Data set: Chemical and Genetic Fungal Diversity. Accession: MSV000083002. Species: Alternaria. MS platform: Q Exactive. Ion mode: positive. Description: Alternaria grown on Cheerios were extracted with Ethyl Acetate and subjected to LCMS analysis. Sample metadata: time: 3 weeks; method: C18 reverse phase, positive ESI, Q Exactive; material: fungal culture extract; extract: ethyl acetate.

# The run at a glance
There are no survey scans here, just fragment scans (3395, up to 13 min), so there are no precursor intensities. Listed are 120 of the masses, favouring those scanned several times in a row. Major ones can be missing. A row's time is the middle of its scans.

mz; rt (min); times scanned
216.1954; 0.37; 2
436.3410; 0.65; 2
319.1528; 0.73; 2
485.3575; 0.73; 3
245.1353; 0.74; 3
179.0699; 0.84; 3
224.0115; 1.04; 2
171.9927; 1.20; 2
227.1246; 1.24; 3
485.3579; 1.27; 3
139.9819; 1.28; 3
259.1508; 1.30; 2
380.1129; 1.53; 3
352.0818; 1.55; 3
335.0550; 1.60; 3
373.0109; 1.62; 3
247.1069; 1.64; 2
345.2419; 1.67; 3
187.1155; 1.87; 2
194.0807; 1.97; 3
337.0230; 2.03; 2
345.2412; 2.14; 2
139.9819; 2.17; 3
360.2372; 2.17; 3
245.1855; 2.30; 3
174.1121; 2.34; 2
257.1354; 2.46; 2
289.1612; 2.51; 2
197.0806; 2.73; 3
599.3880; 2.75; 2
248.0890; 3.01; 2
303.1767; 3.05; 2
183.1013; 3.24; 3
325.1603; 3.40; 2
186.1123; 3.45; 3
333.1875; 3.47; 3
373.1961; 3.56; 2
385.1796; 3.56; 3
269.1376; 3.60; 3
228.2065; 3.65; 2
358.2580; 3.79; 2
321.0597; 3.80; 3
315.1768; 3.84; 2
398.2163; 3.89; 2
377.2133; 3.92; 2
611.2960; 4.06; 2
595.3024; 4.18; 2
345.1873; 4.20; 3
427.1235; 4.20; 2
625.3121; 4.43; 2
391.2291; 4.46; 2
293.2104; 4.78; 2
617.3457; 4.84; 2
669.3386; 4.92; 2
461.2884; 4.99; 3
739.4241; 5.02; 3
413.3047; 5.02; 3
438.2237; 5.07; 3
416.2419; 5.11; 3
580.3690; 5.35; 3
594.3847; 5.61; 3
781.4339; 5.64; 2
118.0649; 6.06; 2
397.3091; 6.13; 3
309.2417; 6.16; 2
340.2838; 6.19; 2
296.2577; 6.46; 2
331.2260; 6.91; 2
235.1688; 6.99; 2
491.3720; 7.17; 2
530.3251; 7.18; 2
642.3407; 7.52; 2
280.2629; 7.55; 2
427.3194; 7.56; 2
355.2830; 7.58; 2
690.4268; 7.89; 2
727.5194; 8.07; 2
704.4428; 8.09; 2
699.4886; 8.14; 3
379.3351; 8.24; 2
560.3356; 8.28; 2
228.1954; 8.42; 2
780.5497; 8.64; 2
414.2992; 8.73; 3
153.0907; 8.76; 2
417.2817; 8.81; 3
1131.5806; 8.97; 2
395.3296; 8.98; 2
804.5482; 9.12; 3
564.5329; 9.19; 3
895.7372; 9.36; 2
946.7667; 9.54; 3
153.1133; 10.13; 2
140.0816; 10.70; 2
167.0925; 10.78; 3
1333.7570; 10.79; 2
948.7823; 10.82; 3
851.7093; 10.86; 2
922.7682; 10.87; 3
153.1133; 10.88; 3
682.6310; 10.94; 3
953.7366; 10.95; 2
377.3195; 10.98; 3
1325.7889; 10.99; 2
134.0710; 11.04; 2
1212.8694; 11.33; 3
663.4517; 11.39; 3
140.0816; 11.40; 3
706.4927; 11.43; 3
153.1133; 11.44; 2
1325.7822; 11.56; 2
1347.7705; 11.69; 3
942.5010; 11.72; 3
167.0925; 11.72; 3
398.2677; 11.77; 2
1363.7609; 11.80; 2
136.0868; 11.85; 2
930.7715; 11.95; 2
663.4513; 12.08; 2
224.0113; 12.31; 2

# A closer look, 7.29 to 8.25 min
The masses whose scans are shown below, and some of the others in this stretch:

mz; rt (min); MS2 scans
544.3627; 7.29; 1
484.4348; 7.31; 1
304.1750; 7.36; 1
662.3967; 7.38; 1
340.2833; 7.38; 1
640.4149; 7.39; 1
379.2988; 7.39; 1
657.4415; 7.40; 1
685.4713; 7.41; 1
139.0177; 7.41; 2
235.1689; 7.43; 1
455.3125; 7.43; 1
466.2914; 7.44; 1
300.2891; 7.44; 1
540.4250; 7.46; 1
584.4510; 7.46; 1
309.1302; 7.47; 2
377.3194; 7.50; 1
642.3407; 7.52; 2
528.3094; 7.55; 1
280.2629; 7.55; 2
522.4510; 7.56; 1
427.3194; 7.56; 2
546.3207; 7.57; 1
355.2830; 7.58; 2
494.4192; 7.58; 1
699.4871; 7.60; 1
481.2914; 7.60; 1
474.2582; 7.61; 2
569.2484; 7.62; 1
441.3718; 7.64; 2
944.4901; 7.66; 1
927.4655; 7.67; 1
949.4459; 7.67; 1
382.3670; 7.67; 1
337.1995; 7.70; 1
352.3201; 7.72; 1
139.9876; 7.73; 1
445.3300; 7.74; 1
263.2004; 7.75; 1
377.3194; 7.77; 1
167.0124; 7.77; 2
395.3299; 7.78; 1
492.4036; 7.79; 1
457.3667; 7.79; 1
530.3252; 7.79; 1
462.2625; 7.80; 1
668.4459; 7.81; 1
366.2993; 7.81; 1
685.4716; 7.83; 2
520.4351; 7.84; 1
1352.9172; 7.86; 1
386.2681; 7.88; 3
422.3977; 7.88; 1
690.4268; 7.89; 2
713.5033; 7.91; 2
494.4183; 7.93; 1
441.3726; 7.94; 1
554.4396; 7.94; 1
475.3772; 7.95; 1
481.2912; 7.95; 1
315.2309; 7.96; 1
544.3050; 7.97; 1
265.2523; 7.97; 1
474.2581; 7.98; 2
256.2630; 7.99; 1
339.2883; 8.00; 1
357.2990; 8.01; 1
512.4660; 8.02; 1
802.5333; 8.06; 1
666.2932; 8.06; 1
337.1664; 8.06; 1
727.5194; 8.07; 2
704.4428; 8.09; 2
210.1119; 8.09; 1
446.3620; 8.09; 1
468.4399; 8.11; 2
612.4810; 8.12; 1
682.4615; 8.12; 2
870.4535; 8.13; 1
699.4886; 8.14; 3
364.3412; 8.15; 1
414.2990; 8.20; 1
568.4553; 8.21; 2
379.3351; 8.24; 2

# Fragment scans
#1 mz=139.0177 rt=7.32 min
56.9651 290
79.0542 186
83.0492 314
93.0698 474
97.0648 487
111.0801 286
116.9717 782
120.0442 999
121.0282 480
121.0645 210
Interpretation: No formula scored well. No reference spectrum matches.

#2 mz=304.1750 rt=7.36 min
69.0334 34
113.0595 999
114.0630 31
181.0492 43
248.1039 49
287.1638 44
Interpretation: Tentatively C=C(C)C(=O)OCCOCCOCCOC(=O)C(=C)C or a related isomer (C14H22O6, [M+NH4]+). Estimated probability 0.52. Likely class: Carboxylic acids and derivatives.
Ranked candidates for C14H22O6 [M+NH4]+: C=C(C)C(=O)OCCOCCOCCOC(=O)C(=C)C (42%) | something else (58%)
Assigned peaks: 113.0595 C6H9O2+

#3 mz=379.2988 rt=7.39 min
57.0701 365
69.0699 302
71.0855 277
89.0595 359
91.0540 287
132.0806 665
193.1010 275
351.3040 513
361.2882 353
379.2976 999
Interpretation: The ion is C27H39O+. Estimated probability 0.92.
Assigned peaks: 57.0701 C4H9+ | 69.0699 C5H9+ | 71.0855 C5H11+ | 91.0540 C7H7+ | 193.1010 C15H13+ | 351.3040 C26H39+ (CO lost) | 361.2882 C27H37+ (H2O lost) | 379.2976 C27H39O+ (precursor)

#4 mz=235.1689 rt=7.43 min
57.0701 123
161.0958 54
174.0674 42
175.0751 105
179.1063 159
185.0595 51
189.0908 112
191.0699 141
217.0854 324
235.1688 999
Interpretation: Ion C15H23O2+, likely [M+H]+ of C15H22O2; structure open.

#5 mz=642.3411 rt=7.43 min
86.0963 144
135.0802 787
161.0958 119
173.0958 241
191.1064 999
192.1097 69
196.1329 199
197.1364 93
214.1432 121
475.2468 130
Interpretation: [M+NH4]+ of C39H44O7; best candidate, uncertain: CC(C)(c1ccc(OCC(O)COc2ccc(C(C)(C)c3ccc(OCC4CO4)cc3)cc2)cc1)c1ccc(OCC2CO2)cc1. Estimated probability 0.67. Likely class: Benzene and substituted derivatives.
Ranked candidates for C39H44O7 [M+NH4]+: CC(C)(c1ccc(OCC(O)COc2ccc(C(C)(C)c3ccc(OCC4CO4)cc3)cc2)cc1)c1ccc(OCC2CO2)cc1 (67%) | something else (33%)
Assigned peaks: 135.0802 C9H11O+ | 161.0958 C11H13O+ | 173.0958 C12H13O+ | 191.1064 C12H15O2+ | 196.1329 C11H18NO2+ | 214.1432 C11H20NO3+ | 475.2468 C30H35O5+

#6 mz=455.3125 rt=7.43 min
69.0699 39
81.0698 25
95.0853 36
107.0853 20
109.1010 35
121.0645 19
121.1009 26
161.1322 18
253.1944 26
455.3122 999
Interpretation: Tentative composition C27H44NaO4+. Estimated probability 0.84.
Assigned peaks: 69.0699 C5H9+ | 81.0698 C6H9+ | 95.0853 C7H11+ | 107.0853 C8H11+ | 109.1010 C8H13+ | 121.0645 C8H9O+ | 121.1009 C9H13+ | 161.1322 C12H17+ | 253.1944 C19H25+ | 455.3122 C27H44NaO4+ (precursor)

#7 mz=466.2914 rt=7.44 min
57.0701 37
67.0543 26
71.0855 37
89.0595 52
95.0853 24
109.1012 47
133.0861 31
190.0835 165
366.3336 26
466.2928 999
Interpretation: A weak lead: FA 18:2 amide of tyrosine, C27H41NO4, [M+Na]+. This ion alone may not settle the call. Estimated probability 0.66.
Assigned peaks: 57.0701 C4H9+ | 67.0543 C5H7+ | 71.0855 C5H11+ | 95.0853 C7H11+ | 109.1012 C8H13+ | 190.0835 C9H13NNaO2+ | 466.2928 C27H41NNaO4+ (precursor)

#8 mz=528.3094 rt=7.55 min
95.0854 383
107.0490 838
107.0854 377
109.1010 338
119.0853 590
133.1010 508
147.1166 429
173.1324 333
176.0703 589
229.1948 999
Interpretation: Tentative composition C34H42NO4+. Estimated probability 0.77.
Ranked candidates for C34H41NO4 [M+H]+: C=CC(C)=CC1(C)C=C(C)C2C3CC(C)CC(C)C3C3Oc4ccc(cc4)CC4C(=O)NC(=O)C4C(=O)C1C32 (14%) | C=CC(C)=CC1(C)C=C(C)C2C3CC(C)CC(C)C3C3Oc4ccc(cc4)CC4(O)C=C(C(=O)N4)C(=O)C1C32 (10%) | Phomapyrrolidone B, CC1=CC2(C)C(=C(C)C3C4CC(C)CC(C)C4C4Oc5ccc(cc5)CC5C(O)=NC(=O)C5C(=O)C2C43)C1C (8%) | CC1=CC2(C)C(=C(C)C3C4CC(C)CC(C)C4C4Oc5ccc(cc5)CC5(O)C=C(C(=O)C2C43)C(O)=N5)C1C (3%) | something else (65%)
Assigned peaks: 95.0854 C7H11+ | 107.0490 C7H7O+ | 107.0854 C8H11+ | 109.1010 C8H13+ | 119.0853 C9H11+ | 133.1010 C10H13+ | 147.1166 C11H15+ | 173.1324 C13H17+ | 176.0703 C10H10NO2+ | 229.1948 C17H25+

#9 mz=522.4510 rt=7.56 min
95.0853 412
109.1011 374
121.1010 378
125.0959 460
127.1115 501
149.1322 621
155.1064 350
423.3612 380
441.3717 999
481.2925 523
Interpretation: Ion C32H60NO4+, likely [M+NH4]+ of C32H56O4; structure open. Estimated probability 0.83.
Assigned peaks: 95.0853 C7H11+ | 109.1011 C8H13+ | 121.1010 C9H13+ | 125.0959 C8H13O+ | 127.1115 C8H15O+ | 149.1322 C11H17+ | 155.1064 C9H15O2+ | 423.3612 C30H47O+ | 441.3717 C30H49O2+

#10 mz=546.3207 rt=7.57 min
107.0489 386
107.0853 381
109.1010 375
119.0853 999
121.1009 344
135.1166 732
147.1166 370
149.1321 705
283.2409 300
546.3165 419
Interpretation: Ion C34H44NO5+, likely [M+H]+ of C34H43NO5; structure open. Estimated probability 0.87.
Assigned peaks: 107.0489 C7H7O+ | 107.0853 C8H11+ | 109.1010 C8H13+ | 119.0853 C9H11+ | 121.1009 C9H13+ | 135.1166 C10H15+ | 147.1166 C11H15+ | 149.1321 C11H17+ | 283.2409 C21H31+ | 546.3165 C34H44NO5+ (precursor)

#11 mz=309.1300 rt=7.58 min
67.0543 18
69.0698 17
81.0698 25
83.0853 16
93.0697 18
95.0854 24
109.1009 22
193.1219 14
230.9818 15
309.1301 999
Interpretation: Ion C14H22NaO6+, likely [M+Na]+ of C14H22O6; structure open. Estimated probability 0.79.
Assigned peaks: 67.0543 C5H7+ | 69.0698 C5H9+ | 81.0698 C6H9+ | 83.0853 C6H11+ | 93.0697 C7H9+ | 95.0854 C7H11+ | 109.1009 C8H13+ | 193.1219 C12H17O2+ | 309.1301 C14H22NaO6+ (precursor)

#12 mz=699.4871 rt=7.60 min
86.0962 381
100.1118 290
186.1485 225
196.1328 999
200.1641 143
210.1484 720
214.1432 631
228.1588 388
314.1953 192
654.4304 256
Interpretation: Tentative composition C36H67N4O9+. Estimated probability 0.57.
Assigned peaks: 86.0962 C5H12N+ | 100.1118 C6H14N+ | 186.1485 C10H20NO2+ | 196.1328 C11H18NO2+ | 200.1641 C11H22NO2+ | 210.1484 C12H20NO2+ | 214.1432 C11H20NO3+ | 228.1588 C12H22NO3+ | 314.1953 C16H28NO5+ | 654.4304 C34H60N3O9+ (C2H7N lost)

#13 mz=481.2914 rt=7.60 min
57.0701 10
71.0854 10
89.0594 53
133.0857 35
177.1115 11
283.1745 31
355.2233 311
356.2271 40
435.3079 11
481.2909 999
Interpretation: Ion C28H42NaO5+, likely [M+Na]+ of C28H42O5; structure open. Estimated probability 0.83. Likely class: Prenol lipids.
Ranked candidates for C28H42O5 [M+Na]+: Chaxine B, CC(C)C(C)C=CC(C)C1CCC2C(=CC(=O)OC3(C)CCC(O)CC3=O)C(=O)CCC21C (23%) | something else (77%)
Assigned peaks: 355.2233 C21H32NaO3+ | 481.2909 C28H42NaO5+ (precursor)

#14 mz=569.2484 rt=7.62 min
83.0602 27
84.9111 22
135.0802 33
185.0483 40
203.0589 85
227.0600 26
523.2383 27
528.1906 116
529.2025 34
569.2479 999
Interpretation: By mass alone: 135.0802 C9H11O+, 83.0602 C4H7N2+. No formula scored well. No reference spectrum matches.

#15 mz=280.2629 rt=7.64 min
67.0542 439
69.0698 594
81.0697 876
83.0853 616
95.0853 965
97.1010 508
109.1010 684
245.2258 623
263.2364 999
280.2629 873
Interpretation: A weak lead: FA 18:2 amide, C18H33NO, [M+H]+. Estimated probability 0.66.
Assigned peaks: 67.0542 C5H7+ | 69.0698 C5H9+ | 81.0697 C6H9+ | 83.0853 C6H11+ | 95.0853 C7H11+ | 97.1010 C7H13+ | 109.1010 C8H13+ | 245.2258 C18H29+ (H2O + NH3 lost) | 263.2364 C18H31O+ (NH3 lost) | 280.2629 C18H34NO+ (precursor)

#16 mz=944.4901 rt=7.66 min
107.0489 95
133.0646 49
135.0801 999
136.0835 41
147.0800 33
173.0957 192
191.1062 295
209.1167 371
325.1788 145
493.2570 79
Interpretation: Ion C57H70NO11+, likely [M+NH4]+ of C57H66O11; structure open. Estimated probability 0.85.
Ranked candidates for C57H66O11 [M+NH4]+: CC(C)(c1ccc(OCC(O)CO)cc1)c1ccc(OCC(O)COc2ccc(C(C)(C)c3ccc(OCC(O)COc4ccc(C(C)(C)c5ccc(OCC6CO6)cc5)cc4)cc3)cc2)cc1 (in silico) (16%) | something else (84%)
Assigned peaks: 107.0489 C7H7O+ | 133.0646 C9H9O+ | 135.0801 C9H11O+ | 173.0957 C12H13O+ | 191.1062 C12H15O2+ | 209.1167 C12H17O3+ | 325.1788 C21H25O3+ | 493.2570 C30H37O6+

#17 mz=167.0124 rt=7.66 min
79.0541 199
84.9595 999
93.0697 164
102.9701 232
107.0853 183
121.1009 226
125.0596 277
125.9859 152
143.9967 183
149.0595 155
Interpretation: Tentative composition C11H3O2+. May be an in-source fragment. Much of the strong signal is not assigned to this ion.

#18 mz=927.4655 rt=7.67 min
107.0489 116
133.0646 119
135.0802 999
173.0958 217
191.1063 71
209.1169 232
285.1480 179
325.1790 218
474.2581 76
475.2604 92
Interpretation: Elutes with scan 16, and together they fit one molecule, C57H66O11, as [M+NH4]+ there and [M+H]+ here. That would make the ion C57H67O11+.
Assigned peaks: 107.0489 C7H7O+ | 133.0646 C9H9O+ | 135.0802 C9H11O+ | 173.0958 C12H13O+ | 191.1063 C12H15O2+ | 209.1169 C12H17O3+ | 285.1480 C18H21O3+ | 325.1790 C21H25O3+

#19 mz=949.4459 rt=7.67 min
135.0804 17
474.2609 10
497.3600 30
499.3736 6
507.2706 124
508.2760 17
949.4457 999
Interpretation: Appears at about the same time as scan 16, and together they fit one molecule, C57H66O11, as [M+NH4]+ there and [M+Na]+ here. So this ion is probably C57H66NaO11+.
Assigned peaks: 135.0804 C9H11O+ | 499.3736 C30H52NaO4+ | 507.2706 C29H40NaO6+ | 949.4457 C57H66NaO11+ (precursor)

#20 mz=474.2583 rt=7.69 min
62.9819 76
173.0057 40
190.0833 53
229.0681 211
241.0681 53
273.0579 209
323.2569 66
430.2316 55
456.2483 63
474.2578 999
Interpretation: Tentative composition C21H42NNaO7P+. The call may need more than this one scan.

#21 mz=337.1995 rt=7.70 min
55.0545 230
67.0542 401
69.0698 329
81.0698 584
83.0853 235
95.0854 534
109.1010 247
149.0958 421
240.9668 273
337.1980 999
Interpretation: By mass alone: 149.0958 C10H13O+, 109.1010 C8H13+, 95.0854 C7H11+, 83.0853 C6H11+, 81.0698 C6H9+, 69.0698 C5H9+, 67.0542 C5H7+, 55.0545 C4H7+. Tentative formulas, best first: C19H29O5+, score 0.50. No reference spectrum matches.

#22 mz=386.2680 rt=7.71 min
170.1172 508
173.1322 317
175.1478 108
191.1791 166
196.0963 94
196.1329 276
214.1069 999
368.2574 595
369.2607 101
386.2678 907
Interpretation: Ion C24H36NO3+, likely [M+H]+ of C24H35NO3; structure open. Estimated probability 0.92.
Assigned peaks: 170.1172 C9H16NO2+ | 173.1322 C13H17+ | 175.1478 C13H19+ | 191.1791 C14H23+ | 196.0963 C10H14NO3+ | 196.1329 C11H18NO2+ | 368.2574 C24H34NO2+ (H2O lost) | 386.2678 C24H36NO3+ (precursor)

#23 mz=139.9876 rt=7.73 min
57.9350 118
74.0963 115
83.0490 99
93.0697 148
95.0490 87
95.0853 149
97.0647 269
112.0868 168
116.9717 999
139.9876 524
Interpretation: No formula scored well. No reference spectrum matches.

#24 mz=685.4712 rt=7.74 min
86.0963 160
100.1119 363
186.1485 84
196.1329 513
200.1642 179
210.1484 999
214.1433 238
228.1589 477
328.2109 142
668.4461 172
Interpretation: Ion C35H65N4O9+, likely [M+NH4]+ of C35H61N3O9; structure open. Estimated probability 1.00. Likely class: Peptidomimetics.
Ranked candidates for C35H61N3O9 [M+NH4]+: Enniatin A1, CCC(C)C1C(=O)OC(C(C)C)C(=O)N(C)C(C(C)CC)C(=O)OC(C(C)C)C(=O)N(C)C(C(C)C)C(=O)OC(C(C)C)C(=O)N1C (10%) | CCC(C)C1C(=O)OC(C(C)C)C(=O)N(C)C(CC(C)C)C(=O)OC(C(C)C)C(=O)N(C)C(C(C)C)C(=O)OC(C(C)C)C(=O)N1C (3%) | something else (87%)
Assigned peaks: 86.0963 C5H12N+ | 100.1119 C6H14N+ | 186.1485 C10H20NO2+ | 196.1329 C11H18NO2+ | 200.1642 C11H22NO2+ | 210.1484 C12H20NO2+ | 214.1433 C11H20NO3+ | 228.1589 C12H22NO3+ | 328.2109 C17H30NO5+ | 668.4461 C35H62N3O9+ (NH3 lost)

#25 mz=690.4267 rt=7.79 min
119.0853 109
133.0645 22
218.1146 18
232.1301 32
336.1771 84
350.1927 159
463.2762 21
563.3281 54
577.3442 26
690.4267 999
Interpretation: Elutes with scan 24, and together they fit one molecule, C35H61N3O9, as [M+NH4]+ there and [M+Na]+ here. So this ion is probably C35H61N3NaO9+.
Assigned peaks: 119.0853 C9H11+ | 133.0645 C9H9O+ | 218.1146 C11H17NNaO2+ | 232.1301 C12H19NNaO2+ | 336.1771 C16H27NNaO5+ | 463.2762 C23H40N2NaO6+ | 563.3281 C28H48N2NaO8+ | 577.3442 C29H50N2NaO8+ | 690.4267 C35H61N3NaO9+ (precursor)

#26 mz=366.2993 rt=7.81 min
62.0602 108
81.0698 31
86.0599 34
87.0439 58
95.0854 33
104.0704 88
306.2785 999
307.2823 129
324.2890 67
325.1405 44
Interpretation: Ion C22H40NO3+, likely [M+H]+ of C22H39NO3; structure open. Estimated probability 0.84. Likely class: Fatty Acyls.
Ranked candidates for C22H39NO3 [M+H]+: CCCCCC=CCC=CCCCCCCCC(=O)NCCOC(C)=O (in silico) (22%) | something else (78%)
Assigned peaks: 62.0602 C2H8NO+ | 87.0439 C4H7O2+ | 104.0704 C4H10NO2+ | 306.2785 C20H36NO+ (C2H4O2 lost) | 324.2890 C20H38NO2+ (C2H2O lost)

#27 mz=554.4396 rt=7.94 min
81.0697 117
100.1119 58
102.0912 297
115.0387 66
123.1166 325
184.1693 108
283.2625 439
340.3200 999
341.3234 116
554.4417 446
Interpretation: The ion is C32H60NO6+. Estimated probability 0.96. Likely class: Fatty Acyls.
Assigned peaks: 81.0697 C6H9+ | 100.1119 C6H14N+ | 102.0912 C5H12NO+ | 115.0387 C5H7O3+ | 123.1166 C9H15+ | 184.1693 C11H22NO+ | 283.2625 C18H35O2+ | 340.3200 C21H42NO2+ | 554.4417 C32H60NO6+ (precursor)

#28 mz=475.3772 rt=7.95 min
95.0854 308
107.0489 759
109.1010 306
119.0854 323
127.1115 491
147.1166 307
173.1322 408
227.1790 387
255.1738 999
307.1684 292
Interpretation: The ion is C30H51O4+. Estimated probability 1.00.
Assigned peaks: 95.0854 C7H11+ | 107.0489 C7H7O+ | 109.1010 C8H13+ | 119.0854 C9H11+ | 127.1115 C8H15O+ | 147.1166 C11H15+ | 173.1322 C13H17+ | 227.1790 C17H23+ | 255.1738 C18H23O+

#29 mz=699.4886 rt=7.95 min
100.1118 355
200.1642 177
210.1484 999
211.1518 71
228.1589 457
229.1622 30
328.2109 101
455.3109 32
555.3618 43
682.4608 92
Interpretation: [M+NH4]+ of Enniatin A (C36H63N3O9); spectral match. CCC(C)C1C(=O)OC(C(C)C)C(=O)N(C)C(C(C)CC)C(=O)OC(C(C)C)C(=O)N(C)C(C(C)CC)C(=O)OC(C(C)C)C(=O)N1C Stereochemistry is not determined. Class: Peptidomimetics.
Assigned peaks: 100.1118 C6H14N+ | 200.1642 C11H22NO2+ | 210.1484 C12H20NO2+ | 228.1589 C12H22NO3+ | 328.2109 C17H30NO5+ | 455.3109 C24H43N2O6+ | 555.3618 C29H51N2O8+ | 682.4608 C36H64N3O9+ (NH3 lost)

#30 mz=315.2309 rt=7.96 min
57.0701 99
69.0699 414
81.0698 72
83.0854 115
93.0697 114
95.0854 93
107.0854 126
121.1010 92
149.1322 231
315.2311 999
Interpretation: The ion is C21H31O2+. Estimated probability 1.00.
Assigned peaks: 57.0701 C4H9+ | 69.0699 C5H9+ | 81.0698 C6H9+ | 83.0854 C6H11+ | 93.0697 C7H9+ | 95.0854 C7H11+ | 107.0854 C8H11+ | 121.1010 C9H13+ | 149.1322 C11H17+ | 315.2311 C21H31O2+ (precursor)

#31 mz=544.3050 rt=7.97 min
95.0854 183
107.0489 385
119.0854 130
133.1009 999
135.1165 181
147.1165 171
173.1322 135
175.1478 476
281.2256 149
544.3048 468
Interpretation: Ion C34H42NO5+, likely [M+H]+ of C34H41NO5; structure open. Estimated probability 0.92.
Ranked candidates for C34H41NO5 [M+H]+: Phomapyrrolidone C, CC1=CC2(C)C(=C(C)C3C4CC(C)CC(C)C4C4Oc5ccc(cc5)CC5(O)N=C(O)C6(OC56)C(=O)C2C43)C1C (26%) | CC1=CC2(C)C(=C(C)C3C4CC(CO)CC(C)C4C4Oc5ccc(cc5)CC5C(=O)NC(=O)C5C(=O)C2C43)C1C (5%) | something else (69%)
Assigned peaks: 95.0854 C7H11+ | 107.0489 C7H7O+ | 119.0854 C9H11+ | 133.1009 C10H13+ | 135.1165 C10H15+ | 147.1165 C11H15+ | 173.1322 C13H17+ | 175.1478 C13H19+ | 281.2256 C21H29+ | 544.3048 C34H42NO5+ (precursor)

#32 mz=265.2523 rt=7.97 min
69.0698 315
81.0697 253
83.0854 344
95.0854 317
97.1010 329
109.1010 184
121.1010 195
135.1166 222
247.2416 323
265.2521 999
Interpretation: The ion is C18H33O+. Estimated probability 1.00. Likely class: Fatty Acyls. May be an in-source fragment.
Assigned peaks: 69.0698 C5H9+ | 81.0697 C6H9+ | 83.0854 C6H11+ | 95.0854 C7H11+ | 97.1010 C7H13+ | 109.1010 C8H13+ | 121.1010 C9H13+ | 135.1166 C10H15+ | 247.2416 C18H31+ (H2O lost) | 265.2521 C18H33O+ (precursor)

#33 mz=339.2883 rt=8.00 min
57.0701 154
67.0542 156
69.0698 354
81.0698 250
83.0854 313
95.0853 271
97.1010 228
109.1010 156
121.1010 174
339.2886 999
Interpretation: The ion is C21H39O3+. Estimated probability 1.00. Likely class: Glycerolipids.
Assigned peaks: 57.0701 C4H9+ | 67.0542 C5H7+ | 69.0698 C5H9+ | 81.0698 C6H9+ | 83.0854 C6H11+ | 95.0853 C7H11+ | 97.1010 C7H13+ | 109.1010 C8H13+ | 121.1010 C9H13+ | 339.2886 C21H39O3+ (precursor)

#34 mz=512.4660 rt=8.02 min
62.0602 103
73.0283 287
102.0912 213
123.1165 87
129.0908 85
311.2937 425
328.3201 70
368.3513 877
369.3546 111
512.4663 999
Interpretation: The ion is C31H62NO4+. Estimated probability 0.97. Likely class: Fatty Acyls.
Assigned peaks: 62.0602 C2H8NO+ | 73.0283 C3H5O2+ | 102.0912 C5H12NO+ | 123.1165 C9H15+ | 129.0908 C7H13O2+ | 311.2937 C20H39O2+ | 328.3201 C20H42NO2+ | 368.3513 C23H46NO2+ | 512.4663 C31H62NO4+ (precursor)

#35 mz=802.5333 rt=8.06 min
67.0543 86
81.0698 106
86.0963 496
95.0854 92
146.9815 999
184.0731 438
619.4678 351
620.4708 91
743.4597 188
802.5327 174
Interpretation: The ion is C44H78NNaO8P+. Estimated probability 0.97. Likely class: Glycerophospholipids.
Assigned peaks: 67.0543 C5H7+ | 81.0698 C6H9+ | 86.0963 C5H12N+ | 95.0854 C7H11+ | 146.9815 C2H5NaO4P+ | 743.4597 C41H69NaO8P+ (C3H9N lost) | 802.5327 C44H78NNaO8P+ (precursor)

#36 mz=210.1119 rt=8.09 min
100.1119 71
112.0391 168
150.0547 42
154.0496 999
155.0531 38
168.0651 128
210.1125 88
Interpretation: The ion is C11H16NO3+. Estimated probability 1.00.
Assigned peaks: 112.0391 C5H6NO2+ (C6H10O lost) | 150.0547 C8H8NO2+ (C3H8O lost) | 154.0496 C7H8NO3+ (C4H8 lost) | 168.0651 C8H10NO3+ (C3H6 lost) | 210.1125 C11H16NO3+ (precursor)

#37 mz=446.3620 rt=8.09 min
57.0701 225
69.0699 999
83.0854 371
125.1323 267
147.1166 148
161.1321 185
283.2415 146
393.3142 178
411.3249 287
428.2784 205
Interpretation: Ion C28H48NO3+, likely [M+NH4]+ of C28H44O3; structure open. Estimated probability 0.98.
Assigned peaks: 57.0701 C4H9+ | 69.0699 C5H9+ | 83.0854 C6H11+ | 125.1323 C9H17+ | 147.1166 C11H15+ | 161.1321 C12H17+ | 283.2415 C21H31+ | 393.3142 C28H41O+ (2 H2O + NH3 lost) | 411.3249 C28H43O2+ (H2O + NH3 lost)

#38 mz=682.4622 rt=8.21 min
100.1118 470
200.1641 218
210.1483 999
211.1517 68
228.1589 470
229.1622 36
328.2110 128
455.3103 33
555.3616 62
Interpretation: This mass peaks at the same time as that of scan 29, and the two masses fit one molecule, C36H63N3O9, as [M+NH4]+ there and [M+H]+ here. Enniatin A, C36H63N3O9, [M+H]+, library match (level 2). SMILES O1C(=O)C(C(C)CC)N(C)C(=O)C(C(C)C)OC(=O)C(C(C)CC)N(C)C(=O)C(C(C)C)OC(=O)C(C(C)CC)N(C)C(=O)C1C(C)C A positional isomer or stereoisomer could give the same spectrum. Compound class: Organic acids and derivatives / Peptidomimetics.
Assigned peaks: 100.1118 C6H14N+ | 200.1641 C11H22NO2+ | 210.1483 C12H20NO2+ | 228.1589 C12H22NO3+ | 328.2110 C17H30NO5+ | 455.3103 C24H43N2O6+ | 555.3616 C29H51N2O8+

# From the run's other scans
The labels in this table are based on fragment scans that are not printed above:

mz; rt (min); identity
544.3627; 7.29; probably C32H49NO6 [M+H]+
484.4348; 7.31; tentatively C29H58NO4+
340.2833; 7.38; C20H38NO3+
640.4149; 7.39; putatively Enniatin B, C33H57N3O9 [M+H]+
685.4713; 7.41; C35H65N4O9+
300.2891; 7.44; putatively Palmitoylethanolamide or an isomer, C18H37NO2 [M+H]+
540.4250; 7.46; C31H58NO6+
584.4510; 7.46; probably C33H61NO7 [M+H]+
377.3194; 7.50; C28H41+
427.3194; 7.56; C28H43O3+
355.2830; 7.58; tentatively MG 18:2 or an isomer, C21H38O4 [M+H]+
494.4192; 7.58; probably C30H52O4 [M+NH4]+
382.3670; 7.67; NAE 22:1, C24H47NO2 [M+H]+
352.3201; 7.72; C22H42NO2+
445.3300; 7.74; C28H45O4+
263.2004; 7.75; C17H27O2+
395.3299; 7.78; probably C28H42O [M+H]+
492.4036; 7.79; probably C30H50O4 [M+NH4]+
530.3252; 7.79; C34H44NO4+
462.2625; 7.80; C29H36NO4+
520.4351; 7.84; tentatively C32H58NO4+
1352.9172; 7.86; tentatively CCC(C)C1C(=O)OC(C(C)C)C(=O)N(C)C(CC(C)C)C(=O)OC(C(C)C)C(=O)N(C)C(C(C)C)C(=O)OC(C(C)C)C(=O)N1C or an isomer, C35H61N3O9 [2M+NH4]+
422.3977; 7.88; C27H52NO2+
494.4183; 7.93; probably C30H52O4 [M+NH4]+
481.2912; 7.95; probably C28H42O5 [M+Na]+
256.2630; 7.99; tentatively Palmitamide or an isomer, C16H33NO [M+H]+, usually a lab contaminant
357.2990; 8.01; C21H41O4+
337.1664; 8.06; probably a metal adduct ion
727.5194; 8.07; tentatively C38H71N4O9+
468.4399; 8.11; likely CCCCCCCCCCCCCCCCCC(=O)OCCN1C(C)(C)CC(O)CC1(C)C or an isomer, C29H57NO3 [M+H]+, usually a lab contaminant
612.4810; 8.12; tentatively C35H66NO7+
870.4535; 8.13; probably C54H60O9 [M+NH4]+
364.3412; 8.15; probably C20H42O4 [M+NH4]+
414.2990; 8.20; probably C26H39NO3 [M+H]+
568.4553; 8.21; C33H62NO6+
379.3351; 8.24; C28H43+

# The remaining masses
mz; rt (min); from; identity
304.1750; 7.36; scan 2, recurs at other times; tentatively C=C(C)C(=O)OCCOCCOCCOC(=O)C(=C)C or an isomer, C14H22O6 [M+NH4]+, usually a lab contaminant (perhaps background, or a peak's tail)
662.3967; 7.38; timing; probably [M+Na]+ of the molecule that gives 640.4149 (putatively Enniatin B)
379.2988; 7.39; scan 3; C27H39O+
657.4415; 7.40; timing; probably [M+NH4]+ of the molecule that gives 640.4149 (putatively Enniatin B)
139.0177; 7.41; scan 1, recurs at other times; unlabelled (perhaps background, or a peak's tail)
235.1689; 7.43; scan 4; probably C15H22O2 [M+H]+
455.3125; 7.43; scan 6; tentatively C27H44NaO4+
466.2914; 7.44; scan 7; tentatively FA 18:2 amide of tyrosine, C27H41NO4 [M+Na]+
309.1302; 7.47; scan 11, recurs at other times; probably C14H22O6 [M+Na]+ (perhaps background, or a peak's tail)
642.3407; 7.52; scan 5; tentatively CC(C)(c1ccc(OCC(O)COc2ccc(C(C)(C)c3ccc(OCC4CO4)cc3)cc2)cc1)c1ccc(OCC2CO2)cc1, C39H44O7 [M+NH4]+, usually a lab contaminant
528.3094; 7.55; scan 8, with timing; probably [M+H-H2O]+ of the molecule that gives 546.3207 (C34H43NO5)
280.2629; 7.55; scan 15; tentatively FA 18:2 amide, C18H33NO [M+H]+
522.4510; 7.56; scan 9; probably C32H56O4 [M+NH4]+
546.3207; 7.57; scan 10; probably C34H43NO5 [M+H]+
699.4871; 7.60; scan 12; tentatively C36H67N4O9+
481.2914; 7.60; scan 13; probably C28H42O5 [M+Na]+
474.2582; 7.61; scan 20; tentatively C21H42NNaO7P+
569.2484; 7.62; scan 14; unlabelled
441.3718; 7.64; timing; probably [M+H-2H2O]+ of the molecule that gives 494.4192 (C30H52O4)
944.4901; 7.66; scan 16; probably C57H66O11 [M+NH4]+
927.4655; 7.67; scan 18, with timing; probably [M+H]+ of the molecule that gives 944.4901 (C57H66O11)
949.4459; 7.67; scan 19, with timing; probably [M+Na]+ of the molecule that gives 944.4901 (C57H66O11)
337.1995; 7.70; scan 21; unlabelled
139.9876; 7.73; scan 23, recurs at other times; unlabelled (perhaps background, or a peak's tail)
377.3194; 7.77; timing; probably [M+H-H2O]+ of the molecule that gives 395.3299 (C28H42O)
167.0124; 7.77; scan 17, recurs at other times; tentatively C11H3O2+ (the spectrum may be mixed) (perhaps background, or a peak's tail)
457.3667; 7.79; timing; probably [M+H-H2O]+ of the molecule that gives 492.4036 (C30H50O4)
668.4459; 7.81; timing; probably [M+H]+ of the molecule that gives 685.4716 (C35H61N3O9)
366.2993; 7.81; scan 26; probably C22H39NO3 [M+H]+
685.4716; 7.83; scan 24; probably C35H61N3O9 [M+NH4]+
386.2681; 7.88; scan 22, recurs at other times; probably C24H35NO3 [M+H]+ (perhaps background, or a peak's tail)
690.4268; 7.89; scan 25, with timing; probably [M+Na]+ of the molecule that gives 685.4716 (C35H61N3O9)
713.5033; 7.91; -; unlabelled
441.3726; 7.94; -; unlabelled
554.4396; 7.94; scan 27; C32H60NO6+
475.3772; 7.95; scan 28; C30H51O4+
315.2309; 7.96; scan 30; C21H31O2+
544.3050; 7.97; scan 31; probably C34H41NO5 [M+H]+
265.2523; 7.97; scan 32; C18H33O+
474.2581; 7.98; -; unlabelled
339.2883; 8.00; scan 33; C21H39O3+
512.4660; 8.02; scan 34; C31H62NO4+
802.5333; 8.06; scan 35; C44H78NNaO8P+
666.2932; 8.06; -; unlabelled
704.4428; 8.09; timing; probably [M+Na]+ of the molecule that gives 682.4615 (putatively Enniatin A or an isomer)
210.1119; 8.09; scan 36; C11H16NO3+
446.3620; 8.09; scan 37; probably C28H44O3 [M+NH4]+
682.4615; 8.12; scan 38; putatively Enniatin A or an isomer, C36H63N3O9 [M+H]+
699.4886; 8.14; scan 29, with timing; probably [M+NH4]+ of the molecule that gives 682.4615 (putatively Enniatin A or an isomer)

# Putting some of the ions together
- At 7.39 min, 3 masses probably come from one molecule, putatively Enniatin B (C33H57N3O9): 640.4149 [M+H]+, 662.3967 [M+Na]+ and 657.4415 [M+NH4]+.
- At 7.57 min, 2 masses probably come from one molecule, C34H43NO5: 546.3207 [M+H]+ and 528.3094 [M+H-H2O]+.
- At 7.58 min, 2 masses probably come from one molecule, C30H52O4: 494.4192 [M+NH4]+ and 441.3718 [M+H-2H2O]+.
- At 7.66 min, 3 masses probably come from one molecule, C57H66O11: 944.4901 [M+NH4]+, 927.4655 [M+H]+ and 949.4459 [M+Na]+.
- At 7.78 min, 2 masses probably come from one molecule, C28H42O: 395.3299 [M+H]+ and 377.3194 [M+H-H2O]+.
- At 7.79 min, 2 masses probably come from one molecule, C30H50O4: 492.4036 [M+NH4]+ and 457.3667 [M+H-H2O]+.
- At 7.83 min, 3 masses probably come from one molecule, C35H61N3O9: 685.4716 [M+NH4]+, 668.4459 [M+H]+ and 690.4268 [M+Na]+.
- At 8.12 min, 3 masses probably come from one molecule, putatively Enniatin A or an isomer (C36H63N3O9): 682.4615 [M+H]+, 704.4428 [M+Na]+ and 699.4886 [M+NH4]+.